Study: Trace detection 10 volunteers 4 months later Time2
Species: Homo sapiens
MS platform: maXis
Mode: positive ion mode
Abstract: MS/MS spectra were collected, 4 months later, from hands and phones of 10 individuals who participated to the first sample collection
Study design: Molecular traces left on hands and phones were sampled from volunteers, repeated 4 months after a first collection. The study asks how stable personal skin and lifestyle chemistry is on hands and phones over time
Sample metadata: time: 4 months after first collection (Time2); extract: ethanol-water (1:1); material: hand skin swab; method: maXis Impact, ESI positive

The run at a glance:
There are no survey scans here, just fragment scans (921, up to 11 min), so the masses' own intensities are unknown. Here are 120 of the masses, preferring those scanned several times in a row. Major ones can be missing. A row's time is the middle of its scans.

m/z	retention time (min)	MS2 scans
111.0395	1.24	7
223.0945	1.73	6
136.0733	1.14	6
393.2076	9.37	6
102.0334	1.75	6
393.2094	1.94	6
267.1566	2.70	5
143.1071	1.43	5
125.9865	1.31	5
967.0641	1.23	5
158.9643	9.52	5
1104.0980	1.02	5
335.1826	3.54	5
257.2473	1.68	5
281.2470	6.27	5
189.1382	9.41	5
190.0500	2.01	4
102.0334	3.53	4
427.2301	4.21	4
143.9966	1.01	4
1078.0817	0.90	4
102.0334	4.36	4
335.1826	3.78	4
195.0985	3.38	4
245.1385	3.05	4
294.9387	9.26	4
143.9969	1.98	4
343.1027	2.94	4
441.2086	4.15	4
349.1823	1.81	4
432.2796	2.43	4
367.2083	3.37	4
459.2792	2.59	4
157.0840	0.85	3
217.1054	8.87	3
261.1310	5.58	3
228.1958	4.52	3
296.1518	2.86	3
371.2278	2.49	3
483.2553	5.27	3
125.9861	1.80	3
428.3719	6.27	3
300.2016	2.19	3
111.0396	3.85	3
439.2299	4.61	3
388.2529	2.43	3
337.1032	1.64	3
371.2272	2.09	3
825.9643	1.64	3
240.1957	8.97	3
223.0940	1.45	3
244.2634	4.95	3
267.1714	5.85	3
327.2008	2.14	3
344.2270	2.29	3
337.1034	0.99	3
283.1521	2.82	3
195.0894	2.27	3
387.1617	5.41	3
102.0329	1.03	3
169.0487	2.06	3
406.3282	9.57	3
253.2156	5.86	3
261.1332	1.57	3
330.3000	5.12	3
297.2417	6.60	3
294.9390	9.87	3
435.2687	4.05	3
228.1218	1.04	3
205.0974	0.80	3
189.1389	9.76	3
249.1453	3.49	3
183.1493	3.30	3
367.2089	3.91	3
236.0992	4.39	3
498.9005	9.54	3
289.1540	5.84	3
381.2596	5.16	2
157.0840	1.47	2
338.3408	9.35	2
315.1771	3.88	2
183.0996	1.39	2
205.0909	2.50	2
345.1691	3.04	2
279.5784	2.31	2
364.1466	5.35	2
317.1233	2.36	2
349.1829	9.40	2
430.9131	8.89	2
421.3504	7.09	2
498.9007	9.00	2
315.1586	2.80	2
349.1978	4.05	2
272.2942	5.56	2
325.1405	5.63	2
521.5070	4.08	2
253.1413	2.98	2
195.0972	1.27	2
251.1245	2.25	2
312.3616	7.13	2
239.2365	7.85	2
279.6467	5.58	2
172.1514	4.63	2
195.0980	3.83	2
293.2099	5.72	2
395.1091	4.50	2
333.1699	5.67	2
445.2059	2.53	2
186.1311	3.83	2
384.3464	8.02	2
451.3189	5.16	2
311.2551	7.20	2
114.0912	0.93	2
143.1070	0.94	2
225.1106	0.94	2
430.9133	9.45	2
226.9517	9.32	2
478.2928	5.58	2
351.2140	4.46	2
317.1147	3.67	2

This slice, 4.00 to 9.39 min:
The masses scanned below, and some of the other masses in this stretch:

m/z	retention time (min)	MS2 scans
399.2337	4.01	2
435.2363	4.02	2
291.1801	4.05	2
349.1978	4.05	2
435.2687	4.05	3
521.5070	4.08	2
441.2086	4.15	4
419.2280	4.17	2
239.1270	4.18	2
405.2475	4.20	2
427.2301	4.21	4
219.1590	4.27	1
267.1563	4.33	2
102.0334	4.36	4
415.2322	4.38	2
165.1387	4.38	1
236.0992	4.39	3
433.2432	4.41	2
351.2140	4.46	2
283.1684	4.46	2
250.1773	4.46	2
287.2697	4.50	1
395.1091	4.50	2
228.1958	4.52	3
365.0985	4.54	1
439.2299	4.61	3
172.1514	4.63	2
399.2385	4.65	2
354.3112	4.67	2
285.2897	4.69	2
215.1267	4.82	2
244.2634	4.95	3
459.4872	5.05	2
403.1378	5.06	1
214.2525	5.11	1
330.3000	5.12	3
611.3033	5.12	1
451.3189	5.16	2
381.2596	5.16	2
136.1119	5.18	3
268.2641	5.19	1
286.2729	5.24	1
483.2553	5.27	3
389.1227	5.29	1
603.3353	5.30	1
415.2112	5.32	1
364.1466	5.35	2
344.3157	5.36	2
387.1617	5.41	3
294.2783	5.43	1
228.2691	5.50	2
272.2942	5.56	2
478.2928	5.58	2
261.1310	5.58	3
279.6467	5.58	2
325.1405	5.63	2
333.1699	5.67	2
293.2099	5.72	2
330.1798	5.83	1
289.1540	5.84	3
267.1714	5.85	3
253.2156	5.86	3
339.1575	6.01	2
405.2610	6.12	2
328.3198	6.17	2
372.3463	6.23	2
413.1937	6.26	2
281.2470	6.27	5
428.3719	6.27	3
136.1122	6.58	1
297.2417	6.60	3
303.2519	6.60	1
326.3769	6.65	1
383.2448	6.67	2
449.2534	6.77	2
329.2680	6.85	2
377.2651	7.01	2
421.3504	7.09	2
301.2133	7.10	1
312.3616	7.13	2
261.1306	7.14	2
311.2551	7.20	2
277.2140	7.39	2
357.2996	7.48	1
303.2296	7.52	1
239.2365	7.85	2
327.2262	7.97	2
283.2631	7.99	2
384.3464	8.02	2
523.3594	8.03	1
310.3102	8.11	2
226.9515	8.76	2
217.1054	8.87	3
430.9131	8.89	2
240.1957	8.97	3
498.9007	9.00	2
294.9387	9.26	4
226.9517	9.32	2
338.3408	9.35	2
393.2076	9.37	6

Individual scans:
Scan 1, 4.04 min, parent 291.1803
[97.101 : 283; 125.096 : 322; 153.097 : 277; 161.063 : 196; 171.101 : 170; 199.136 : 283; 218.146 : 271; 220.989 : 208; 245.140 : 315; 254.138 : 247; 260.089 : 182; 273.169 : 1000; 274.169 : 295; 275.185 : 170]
Tentative composition C14H27O6+. Some main peaks are unassigned, so the spectrum may be mixed.

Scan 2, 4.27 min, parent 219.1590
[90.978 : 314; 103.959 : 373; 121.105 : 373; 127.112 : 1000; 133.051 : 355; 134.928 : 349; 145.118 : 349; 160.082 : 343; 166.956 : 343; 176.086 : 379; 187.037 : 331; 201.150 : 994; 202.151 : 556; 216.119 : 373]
Tentatively the lipid MG 8:0 (C11H22O4, [M+H]+). Some main peaks are unassigned, so the spectrum may be mixed.

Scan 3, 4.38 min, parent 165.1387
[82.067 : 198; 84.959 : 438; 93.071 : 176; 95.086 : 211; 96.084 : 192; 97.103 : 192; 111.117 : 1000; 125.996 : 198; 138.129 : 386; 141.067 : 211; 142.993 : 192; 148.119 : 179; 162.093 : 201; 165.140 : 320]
Tentative composition C10H17N2+. A better scan would help confirm this.

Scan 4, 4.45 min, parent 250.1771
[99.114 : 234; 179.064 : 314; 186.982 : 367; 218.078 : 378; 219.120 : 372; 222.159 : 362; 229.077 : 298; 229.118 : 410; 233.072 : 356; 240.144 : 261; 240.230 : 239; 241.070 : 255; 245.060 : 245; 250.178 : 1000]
Tentative composition C15H24NO2+. A better scan would help confirm this. Some main peaks are unassigned, so the spectrum may be mixed.

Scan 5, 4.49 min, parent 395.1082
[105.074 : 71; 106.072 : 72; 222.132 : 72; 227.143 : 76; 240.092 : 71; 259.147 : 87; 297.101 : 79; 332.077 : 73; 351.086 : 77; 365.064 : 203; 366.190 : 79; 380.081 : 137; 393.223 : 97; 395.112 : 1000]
Tentative composition C20H20NaO7+. A better scan would help confirm this.

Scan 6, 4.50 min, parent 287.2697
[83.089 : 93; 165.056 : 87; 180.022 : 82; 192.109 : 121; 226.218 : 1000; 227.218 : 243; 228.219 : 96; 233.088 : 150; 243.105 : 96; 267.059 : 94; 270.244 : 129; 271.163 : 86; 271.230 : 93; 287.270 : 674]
Tentative composition C16H35N2O2+.
Fragment ions:
226.218 C14H28NO+ loss of C2H7NO
270.244 C16H32NO2+ loss of NH3
287.270 precursor

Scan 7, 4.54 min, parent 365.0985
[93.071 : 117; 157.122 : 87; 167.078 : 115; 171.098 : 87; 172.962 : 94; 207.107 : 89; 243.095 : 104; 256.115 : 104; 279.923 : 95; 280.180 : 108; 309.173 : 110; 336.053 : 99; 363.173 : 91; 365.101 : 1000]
Composition C19H18NaO6+; not identified further. Another ion of the same compound would help confirm this.

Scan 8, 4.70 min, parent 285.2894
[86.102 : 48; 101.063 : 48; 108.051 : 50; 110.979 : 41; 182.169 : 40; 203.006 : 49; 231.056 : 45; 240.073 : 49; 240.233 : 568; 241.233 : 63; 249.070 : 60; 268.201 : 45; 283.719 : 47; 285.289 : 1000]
Tentative composition C17H37N2O+. A better scan would help confirm this.
Fragment ions:
240.233 C15H30NO+ loss of C2H7N
285.289 precursor
Possible structures for C17H36N2O [M+H]+ (probability):
N-[2-(dimethylamino)ethyl]tridecanamide, CCCCCCCCCCCCC(=O)NCCN(C)C (0.07)
N-[3-(Dimethylamino)propyl]dodecanamide, CCCCCCCCCCCC(=O)NCCCN(C)C (0.04)
none of these (0.89)

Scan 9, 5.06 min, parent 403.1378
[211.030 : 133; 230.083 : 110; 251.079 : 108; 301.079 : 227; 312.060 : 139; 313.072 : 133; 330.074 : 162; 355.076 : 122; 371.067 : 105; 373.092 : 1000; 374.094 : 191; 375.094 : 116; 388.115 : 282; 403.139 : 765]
Likely formula C21H22O8 ([M+H]+, ion C21H23O8+). Class: Flavonoids.
Fragment ions:
251.079 C9H15O8+
313.072 C17H13O6+ loss of C4H10O2
373.092 C19H17O8+ loss of C2H6
403.139 precursor
Possible structures for C21H22O8 [M+H]+ (probability):
Nobiletin, COc1ccc(-c2cc(=O)c3c(OC)c(OC)c(OC)c(OC)c3o2)cc1OC (0.13)
COc1ccc(OC)c(-c2cc(=O)c3c(OC)c(OC)c(OC)c(OC)c3o2)c1 (0.10)
Hexamethylquercetagetin, COc1ccc(-c2oc3cc(OC)c(OC)c(OC)c3c(=O)c2OC)cc1OC (0.08)
none of these (0.69)

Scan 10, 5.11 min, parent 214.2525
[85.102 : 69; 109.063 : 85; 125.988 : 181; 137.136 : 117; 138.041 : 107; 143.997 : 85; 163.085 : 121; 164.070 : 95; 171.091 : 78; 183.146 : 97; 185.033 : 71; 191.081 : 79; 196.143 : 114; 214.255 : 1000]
Tentative composition C14H32N+.

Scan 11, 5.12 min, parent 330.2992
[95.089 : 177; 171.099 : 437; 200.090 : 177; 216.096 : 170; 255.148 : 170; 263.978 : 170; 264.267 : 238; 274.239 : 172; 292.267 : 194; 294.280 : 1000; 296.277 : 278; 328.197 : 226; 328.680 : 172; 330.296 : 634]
Tentative composition C19H40NO3+. Some main peaks are unassigned, so the spectrum may be mixed.

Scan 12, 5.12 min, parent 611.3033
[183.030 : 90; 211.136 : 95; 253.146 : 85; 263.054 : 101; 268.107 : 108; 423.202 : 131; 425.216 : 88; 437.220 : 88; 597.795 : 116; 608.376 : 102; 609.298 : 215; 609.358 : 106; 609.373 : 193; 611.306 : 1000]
Composition C29H48NaO12+; not identified further. Another ion of the same compound would help confirm this.

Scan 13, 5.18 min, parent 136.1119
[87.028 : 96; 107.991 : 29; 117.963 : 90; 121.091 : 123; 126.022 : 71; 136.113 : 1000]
Tentative composition C9H14N+. A better scan would help confirm this.

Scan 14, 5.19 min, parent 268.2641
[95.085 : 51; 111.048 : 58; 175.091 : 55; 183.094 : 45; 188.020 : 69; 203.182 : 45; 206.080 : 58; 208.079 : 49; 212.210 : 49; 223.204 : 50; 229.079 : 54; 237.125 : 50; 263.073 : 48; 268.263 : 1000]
Tentative composition C17H34NO+. Another ion of the same compound would help confirm this.

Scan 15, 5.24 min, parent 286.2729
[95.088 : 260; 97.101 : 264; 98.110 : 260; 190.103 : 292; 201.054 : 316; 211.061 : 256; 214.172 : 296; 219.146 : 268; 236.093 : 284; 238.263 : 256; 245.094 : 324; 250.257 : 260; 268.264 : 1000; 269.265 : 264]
Tentative composition C17H36NO2+. Some main peaks are unassigned, so the spectrum may be mixed.

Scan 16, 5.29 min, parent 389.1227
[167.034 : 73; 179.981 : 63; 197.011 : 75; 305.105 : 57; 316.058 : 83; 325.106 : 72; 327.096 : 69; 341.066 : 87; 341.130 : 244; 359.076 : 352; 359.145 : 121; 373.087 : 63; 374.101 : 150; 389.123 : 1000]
Tentative composition C20H21O8+.

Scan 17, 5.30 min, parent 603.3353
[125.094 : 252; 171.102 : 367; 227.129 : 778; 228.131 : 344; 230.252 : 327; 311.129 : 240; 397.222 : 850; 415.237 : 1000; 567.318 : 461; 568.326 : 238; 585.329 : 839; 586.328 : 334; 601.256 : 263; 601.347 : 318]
Composition C30H51O12+; not identified further.
Fragment ions:
171.102 C9H15O3+
227.129 C12H19O4+
311.129 C19H19O4+
397.222 C21H33O7+
567.318 C30H47O10+ loss of 2 H2O
585.329 C30H49O11+ loss of H2O

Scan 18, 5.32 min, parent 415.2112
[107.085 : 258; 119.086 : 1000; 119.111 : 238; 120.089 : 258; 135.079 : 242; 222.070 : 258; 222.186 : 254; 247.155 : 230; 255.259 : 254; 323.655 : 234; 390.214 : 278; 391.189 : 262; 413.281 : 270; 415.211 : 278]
Tentative composition C24H31O6+. A better scan would help confirm this. Some main peaks are unassigned, so the spectrum may be mixed.

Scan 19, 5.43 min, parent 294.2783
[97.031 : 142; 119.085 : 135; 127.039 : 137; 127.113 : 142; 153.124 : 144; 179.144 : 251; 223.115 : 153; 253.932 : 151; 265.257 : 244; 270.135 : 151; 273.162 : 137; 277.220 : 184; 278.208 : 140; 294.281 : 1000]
Tentative composition C19H36NO+. Some main peaks are unassigned, so the spectrum may be mixed.

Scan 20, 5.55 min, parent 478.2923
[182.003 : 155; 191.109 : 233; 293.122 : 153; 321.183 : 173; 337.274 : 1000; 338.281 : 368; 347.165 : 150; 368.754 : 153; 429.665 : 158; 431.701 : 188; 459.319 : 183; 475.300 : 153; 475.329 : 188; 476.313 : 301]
Probably LPE 18:2, C23H44NO7P, as [M+H]+.

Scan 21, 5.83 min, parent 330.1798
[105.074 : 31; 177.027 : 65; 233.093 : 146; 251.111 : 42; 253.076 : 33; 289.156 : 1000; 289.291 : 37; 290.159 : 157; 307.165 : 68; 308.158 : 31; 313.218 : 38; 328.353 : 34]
Tentative composition C14H30NNaO4P+. Another ion of the same compound would help confirm this.
Fragment ions:
177.027 C4H11NaO4P+

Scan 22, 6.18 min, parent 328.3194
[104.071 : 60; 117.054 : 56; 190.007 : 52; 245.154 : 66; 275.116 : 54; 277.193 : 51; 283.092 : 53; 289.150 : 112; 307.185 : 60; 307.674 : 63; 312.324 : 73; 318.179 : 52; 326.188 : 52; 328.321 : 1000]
Tentative composition C20H42NO2+. A better scan would help confirm this.

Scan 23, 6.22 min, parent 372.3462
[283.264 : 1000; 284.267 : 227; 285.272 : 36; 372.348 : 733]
Composition C22H46NO3+; not identified further. A better scan would help confirm this.
Fragment ions:
283.264 C18H35O2+ loss of C4H11NO
372.348 precursor

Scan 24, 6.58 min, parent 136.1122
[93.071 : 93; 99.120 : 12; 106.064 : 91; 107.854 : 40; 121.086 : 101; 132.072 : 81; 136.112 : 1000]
Tentative composition C9H14N+.

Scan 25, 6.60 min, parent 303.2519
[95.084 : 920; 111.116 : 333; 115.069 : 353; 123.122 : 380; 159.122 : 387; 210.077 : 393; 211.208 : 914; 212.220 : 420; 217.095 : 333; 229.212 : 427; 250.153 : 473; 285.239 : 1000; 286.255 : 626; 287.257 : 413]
Probably MG 14:0, C17H34O4, as [M+H]+. Some main peaks are unassigned, so the spectrum may be mixed.

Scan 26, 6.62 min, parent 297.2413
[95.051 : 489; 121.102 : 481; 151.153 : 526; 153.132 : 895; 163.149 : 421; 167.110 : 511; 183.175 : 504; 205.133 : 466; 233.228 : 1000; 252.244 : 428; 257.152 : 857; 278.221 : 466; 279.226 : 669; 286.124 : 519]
Tentative composition C18H33O3+. Some main peaks are unassigned, so the spectrum may be mixed.

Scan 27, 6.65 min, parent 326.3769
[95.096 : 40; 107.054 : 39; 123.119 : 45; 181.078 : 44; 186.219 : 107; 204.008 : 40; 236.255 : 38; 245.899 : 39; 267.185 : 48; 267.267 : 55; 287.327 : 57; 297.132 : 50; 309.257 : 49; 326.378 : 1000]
Tentative composition C22H48N+. A better scan would help confirm this.

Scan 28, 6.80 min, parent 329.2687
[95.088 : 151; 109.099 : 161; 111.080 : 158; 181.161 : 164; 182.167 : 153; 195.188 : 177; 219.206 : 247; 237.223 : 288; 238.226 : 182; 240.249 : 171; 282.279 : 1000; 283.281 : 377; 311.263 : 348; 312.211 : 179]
Tentative composition C19H37O4+. A better scan would help confirm this. Some main peaks are unassigned, so the spectrum may be mixed.

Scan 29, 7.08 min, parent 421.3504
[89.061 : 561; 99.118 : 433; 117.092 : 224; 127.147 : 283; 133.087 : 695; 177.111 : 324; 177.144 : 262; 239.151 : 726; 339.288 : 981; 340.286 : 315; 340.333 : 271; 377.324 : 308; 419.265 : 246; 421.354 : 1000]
Tentative composition C23H49O6+.
Fragment ions:
99.118 C7H15+
117.092 C6H13O2+
127.147 C9H19+
239.151 C10H23O6+
339.288 C21H39O3+
377.324 C21H45O5+ loss of C2H4O
421.354 precursor

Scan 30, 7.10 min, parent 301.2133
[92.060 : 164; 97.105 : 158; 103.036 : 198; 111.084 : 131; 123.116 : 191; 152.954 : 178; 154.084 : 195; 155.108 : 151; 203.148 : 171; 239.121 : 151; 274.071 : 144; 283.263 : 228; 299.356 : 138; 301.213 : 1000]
Composition C18H30NaO2+; not identified further. Another ion of the same compound would help confirm this. Some main peaks are unassigned, so the spectrum may be mixed.

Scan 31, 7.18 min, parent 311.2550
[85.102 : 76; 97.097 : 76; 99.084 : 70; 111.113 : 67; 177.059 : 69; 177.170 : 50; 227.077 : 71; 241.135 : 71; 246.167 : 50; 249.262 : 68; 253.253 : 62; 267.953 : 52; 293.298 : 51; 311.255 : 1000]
Tentative composition C17H36NaO3+. Another ion of the same compound would help confirm this.

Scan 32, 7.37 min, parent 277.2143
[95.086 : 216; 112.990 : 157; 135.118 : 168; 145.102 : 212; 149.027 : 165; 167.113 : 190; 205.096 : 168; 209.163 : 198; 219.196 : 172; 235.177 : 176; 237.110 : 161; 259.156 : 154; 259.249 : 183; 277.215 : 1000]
Composition C16H30NaO2+; not identified further. Another ion of the same compound would help confirm this.

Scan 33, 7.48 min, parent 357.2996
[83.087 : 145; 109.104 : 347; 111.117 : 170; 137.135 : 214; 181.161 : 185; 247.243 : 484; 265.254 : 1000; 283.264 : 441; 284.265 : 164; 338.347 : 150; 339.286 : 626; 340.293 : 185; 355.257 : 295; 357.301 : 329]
Tentatively the lipid MG 18:1 (C21H40O4, [M+H]+).
Fragment ions:
83.087 C6H11+
111.117 C8H15+
181.161 C12H21O+
247.243 C18H31+
265.254 C18H33O+ loss of C3H8O3
283.264 C18H35O2+ loss of C3H6O2
339.286 C21H39O3+ loss of H2O
357.301 precursor

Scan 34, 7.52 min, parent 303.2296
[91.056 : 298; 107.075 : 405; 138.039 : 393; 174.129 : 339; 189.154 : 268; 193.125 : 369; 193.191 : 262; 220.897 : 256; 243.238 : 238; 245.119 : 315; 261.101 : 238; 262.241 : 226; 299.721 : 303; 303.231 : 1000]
Composition C18H32NaO2+; not identified further. Another ion of the same compound would help confirm this. Some main peaks are unassigned, so the spectrum may be mixed.

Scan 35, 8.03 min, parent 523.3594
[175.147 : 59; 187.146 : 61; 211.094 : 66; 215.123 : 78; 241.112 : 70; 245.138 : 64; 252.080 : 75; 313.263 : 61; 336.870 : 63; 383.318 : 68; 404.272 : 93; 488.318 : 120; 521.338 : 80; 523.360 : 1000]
Composition C28H52NaO7+; not identified further. Another ion of the same compound would help confirm this.

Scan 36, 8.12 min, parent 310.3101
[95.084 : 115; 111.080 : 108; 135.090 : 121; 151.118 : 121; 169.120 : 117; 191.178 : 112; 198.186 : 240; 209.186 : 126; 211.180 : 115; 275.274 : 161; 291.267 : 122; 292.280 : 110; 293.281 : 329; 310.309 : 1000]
Tentative composition C20H40NO+.

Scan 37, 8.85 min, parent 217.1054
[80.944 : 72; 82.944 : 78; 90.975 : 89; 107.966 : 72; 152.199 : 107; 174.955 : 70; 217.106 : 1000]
Reads as inorganic or metal-containing ion. A better scan would help confirm this.

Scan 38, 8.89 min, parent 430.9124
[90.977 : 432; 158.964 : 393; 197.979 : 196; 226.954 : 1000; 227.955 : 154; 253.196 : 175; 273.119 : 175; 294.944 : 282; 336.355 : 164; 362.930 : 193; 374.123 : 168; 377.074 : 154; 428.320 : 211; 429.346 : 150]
Reads as salt cluster ion. A better scan would help confirm this.

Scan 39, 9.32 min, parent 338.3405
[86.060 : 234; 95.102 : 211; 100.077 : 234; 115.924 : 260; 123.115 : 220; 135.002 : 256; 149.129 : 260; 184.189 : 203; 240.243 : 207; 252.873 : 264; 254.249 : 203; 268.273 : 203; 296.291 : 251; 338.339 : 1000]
Tentative composition C22H44NO+. A better scan would help confirm this. Some main peaks are unassigned, so the spectrum may be mixed.

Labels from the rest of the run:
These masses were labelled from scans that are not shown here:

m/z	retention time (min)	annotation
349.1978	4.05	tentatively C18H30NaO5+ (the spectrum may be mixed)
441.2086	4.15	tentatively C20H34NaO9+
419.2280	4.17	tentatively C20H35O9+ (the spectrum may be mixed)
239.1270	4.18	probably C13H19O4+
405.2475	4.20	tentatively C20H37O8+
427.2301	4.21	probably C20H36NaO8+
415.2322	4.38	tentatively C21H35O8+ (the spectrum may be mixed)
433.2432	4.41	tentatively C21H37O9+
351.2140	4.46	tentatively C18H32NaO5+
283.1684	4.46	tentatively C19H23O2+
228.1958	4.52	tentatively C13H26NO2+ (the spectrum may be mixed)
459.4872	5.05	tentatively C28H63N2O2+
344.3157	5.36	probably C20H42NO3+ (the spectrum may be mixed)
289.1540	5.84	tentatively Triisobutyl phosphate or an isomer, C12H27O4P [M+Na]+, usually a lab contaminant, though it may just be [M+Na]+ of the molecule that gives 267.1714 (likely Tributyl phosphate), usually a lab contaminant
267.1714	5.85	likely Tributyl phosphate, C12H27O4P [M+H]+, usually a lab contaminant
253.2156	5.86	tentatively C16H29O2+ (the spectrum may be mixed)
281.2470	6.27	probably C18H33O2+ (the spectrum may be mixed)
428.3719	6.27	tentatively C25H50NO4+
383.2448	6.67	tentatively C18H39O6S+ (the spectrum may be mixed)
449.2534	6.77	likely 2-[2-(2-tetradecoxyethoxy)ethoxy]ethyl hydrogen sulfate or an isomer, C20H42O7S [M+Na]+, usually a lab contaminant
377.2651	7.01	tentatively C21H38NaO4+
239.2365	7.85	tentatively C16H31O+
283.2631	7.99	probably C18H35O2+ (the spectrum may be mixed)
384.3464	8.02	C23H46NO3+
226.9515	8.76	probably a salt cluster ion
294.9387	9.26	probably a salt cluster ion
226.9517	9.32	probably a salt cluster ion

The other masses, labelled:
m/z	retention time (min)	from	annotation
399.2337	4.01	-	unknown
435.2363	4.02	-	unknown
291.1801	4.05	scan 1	tentatively C14H27O6+ (the spectrum may be mixed)
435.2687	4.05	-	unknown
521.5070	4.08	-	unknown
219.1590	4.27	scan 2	tentatively MG 8:0, C11H22O4 [M+H]+ (the spectrum may be mixed)
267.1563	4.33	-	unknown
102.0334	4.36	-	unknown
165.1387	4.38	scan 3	tentatively C10H17N2+
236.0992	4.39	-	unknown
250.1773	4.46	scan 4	tentatively C15H24NO2+ (the spectrum may be mixed)
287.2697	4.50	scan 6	tentatively C16H35N2O2+
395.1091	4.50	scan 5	tentatively C20H20NaO7+
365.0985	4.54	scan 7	probably C19H18NaO6+
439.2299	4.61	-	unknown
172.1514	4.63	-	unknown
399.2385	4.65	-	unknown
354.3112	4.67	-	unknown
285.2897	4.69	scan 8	tentatively C17H37N2O+
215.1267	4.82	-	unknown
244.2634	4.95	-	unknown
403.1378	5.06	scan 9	probably C21H22O8 [M+H]+
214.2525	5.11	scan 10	tentatively C14H32N+
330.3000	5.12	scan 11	tentatively C19H40NO3+ (the spectrum may be mixed)
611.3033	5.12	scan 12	probably C29H48NaO12+
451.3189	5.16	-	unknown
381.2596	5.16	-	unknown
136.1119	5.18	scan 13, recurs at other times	tentatively C9H14N+ (perhaps background, or a peak's tail)
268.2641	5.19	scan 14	tentatively C17H34NO+
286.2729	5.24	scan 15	tentatively C17H36NO2+ (the spectrum may be mixed)
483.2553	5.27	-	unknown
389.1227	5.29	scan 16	tentatively C20H21O8+
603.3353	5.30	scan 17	C30H51O12+
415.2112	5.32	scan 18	tentatively C24H31O6+ (the spectrum may be mixed)
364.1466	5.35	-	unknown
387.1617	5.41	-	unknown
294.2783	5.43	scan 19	tentatively C19H36NO+ (the spectrum may be mixed)
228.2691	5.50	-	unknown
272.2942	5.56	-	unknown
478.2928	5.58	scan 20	likely LPE 18:2, C23H44NO7P [M+H]+
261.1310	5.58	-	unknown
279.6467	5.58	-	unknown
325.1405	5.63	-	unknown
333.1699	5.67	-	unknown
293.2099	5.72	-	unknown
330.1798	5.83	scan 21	tentatively C14H30NNaO4P+
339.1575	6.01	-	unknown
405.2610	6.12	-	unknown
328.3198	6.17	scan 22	tentatively C20H42NO2+
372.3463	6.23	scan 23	probably C22H46NO3+
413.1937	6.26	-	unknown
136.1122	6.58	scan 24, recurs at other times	tentatively C9H14N+ (perhaps background, or a peak's tail)
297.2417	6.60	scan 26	tentatively C18H33O3+ (the spectrum may be mixed)
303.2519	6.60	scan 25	likely MG 14:0, C17H34O4 [M+H]+ (the spectrum may be mixed)
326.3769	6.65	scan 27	tentatively C22H48N+
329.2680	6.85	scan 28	tentatively C19H37O4+ (the spectrum may be mixed)
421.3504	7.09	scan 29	tentatively C23H49O6+
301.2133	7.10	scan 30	probably C18H30NaO2+ (the spectrum may be mixed)
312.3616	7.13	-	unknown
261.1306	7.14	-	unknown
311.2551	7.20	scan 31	tentatively C17H36NaO3+
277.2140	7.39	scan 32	probably C16H30NaO2+
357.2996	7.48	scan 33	tentatively MG 18:1, C21H40O4 [M+H]+
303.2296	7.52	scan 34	probably C18H32NaO2+ (the spectrum may be mixed)
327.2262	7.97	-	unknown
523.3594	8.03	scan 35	probably C28H52NaO7+
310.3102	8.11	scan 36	tentatively C20H40NO+
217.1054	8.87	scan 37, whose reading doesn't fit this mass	unknown
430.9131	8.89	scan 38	probably a salt cluster ion
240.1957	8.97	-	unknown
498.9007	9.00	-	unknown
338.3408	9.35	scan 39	tentatively C22H44NO+ (the spectrum may be mixed)
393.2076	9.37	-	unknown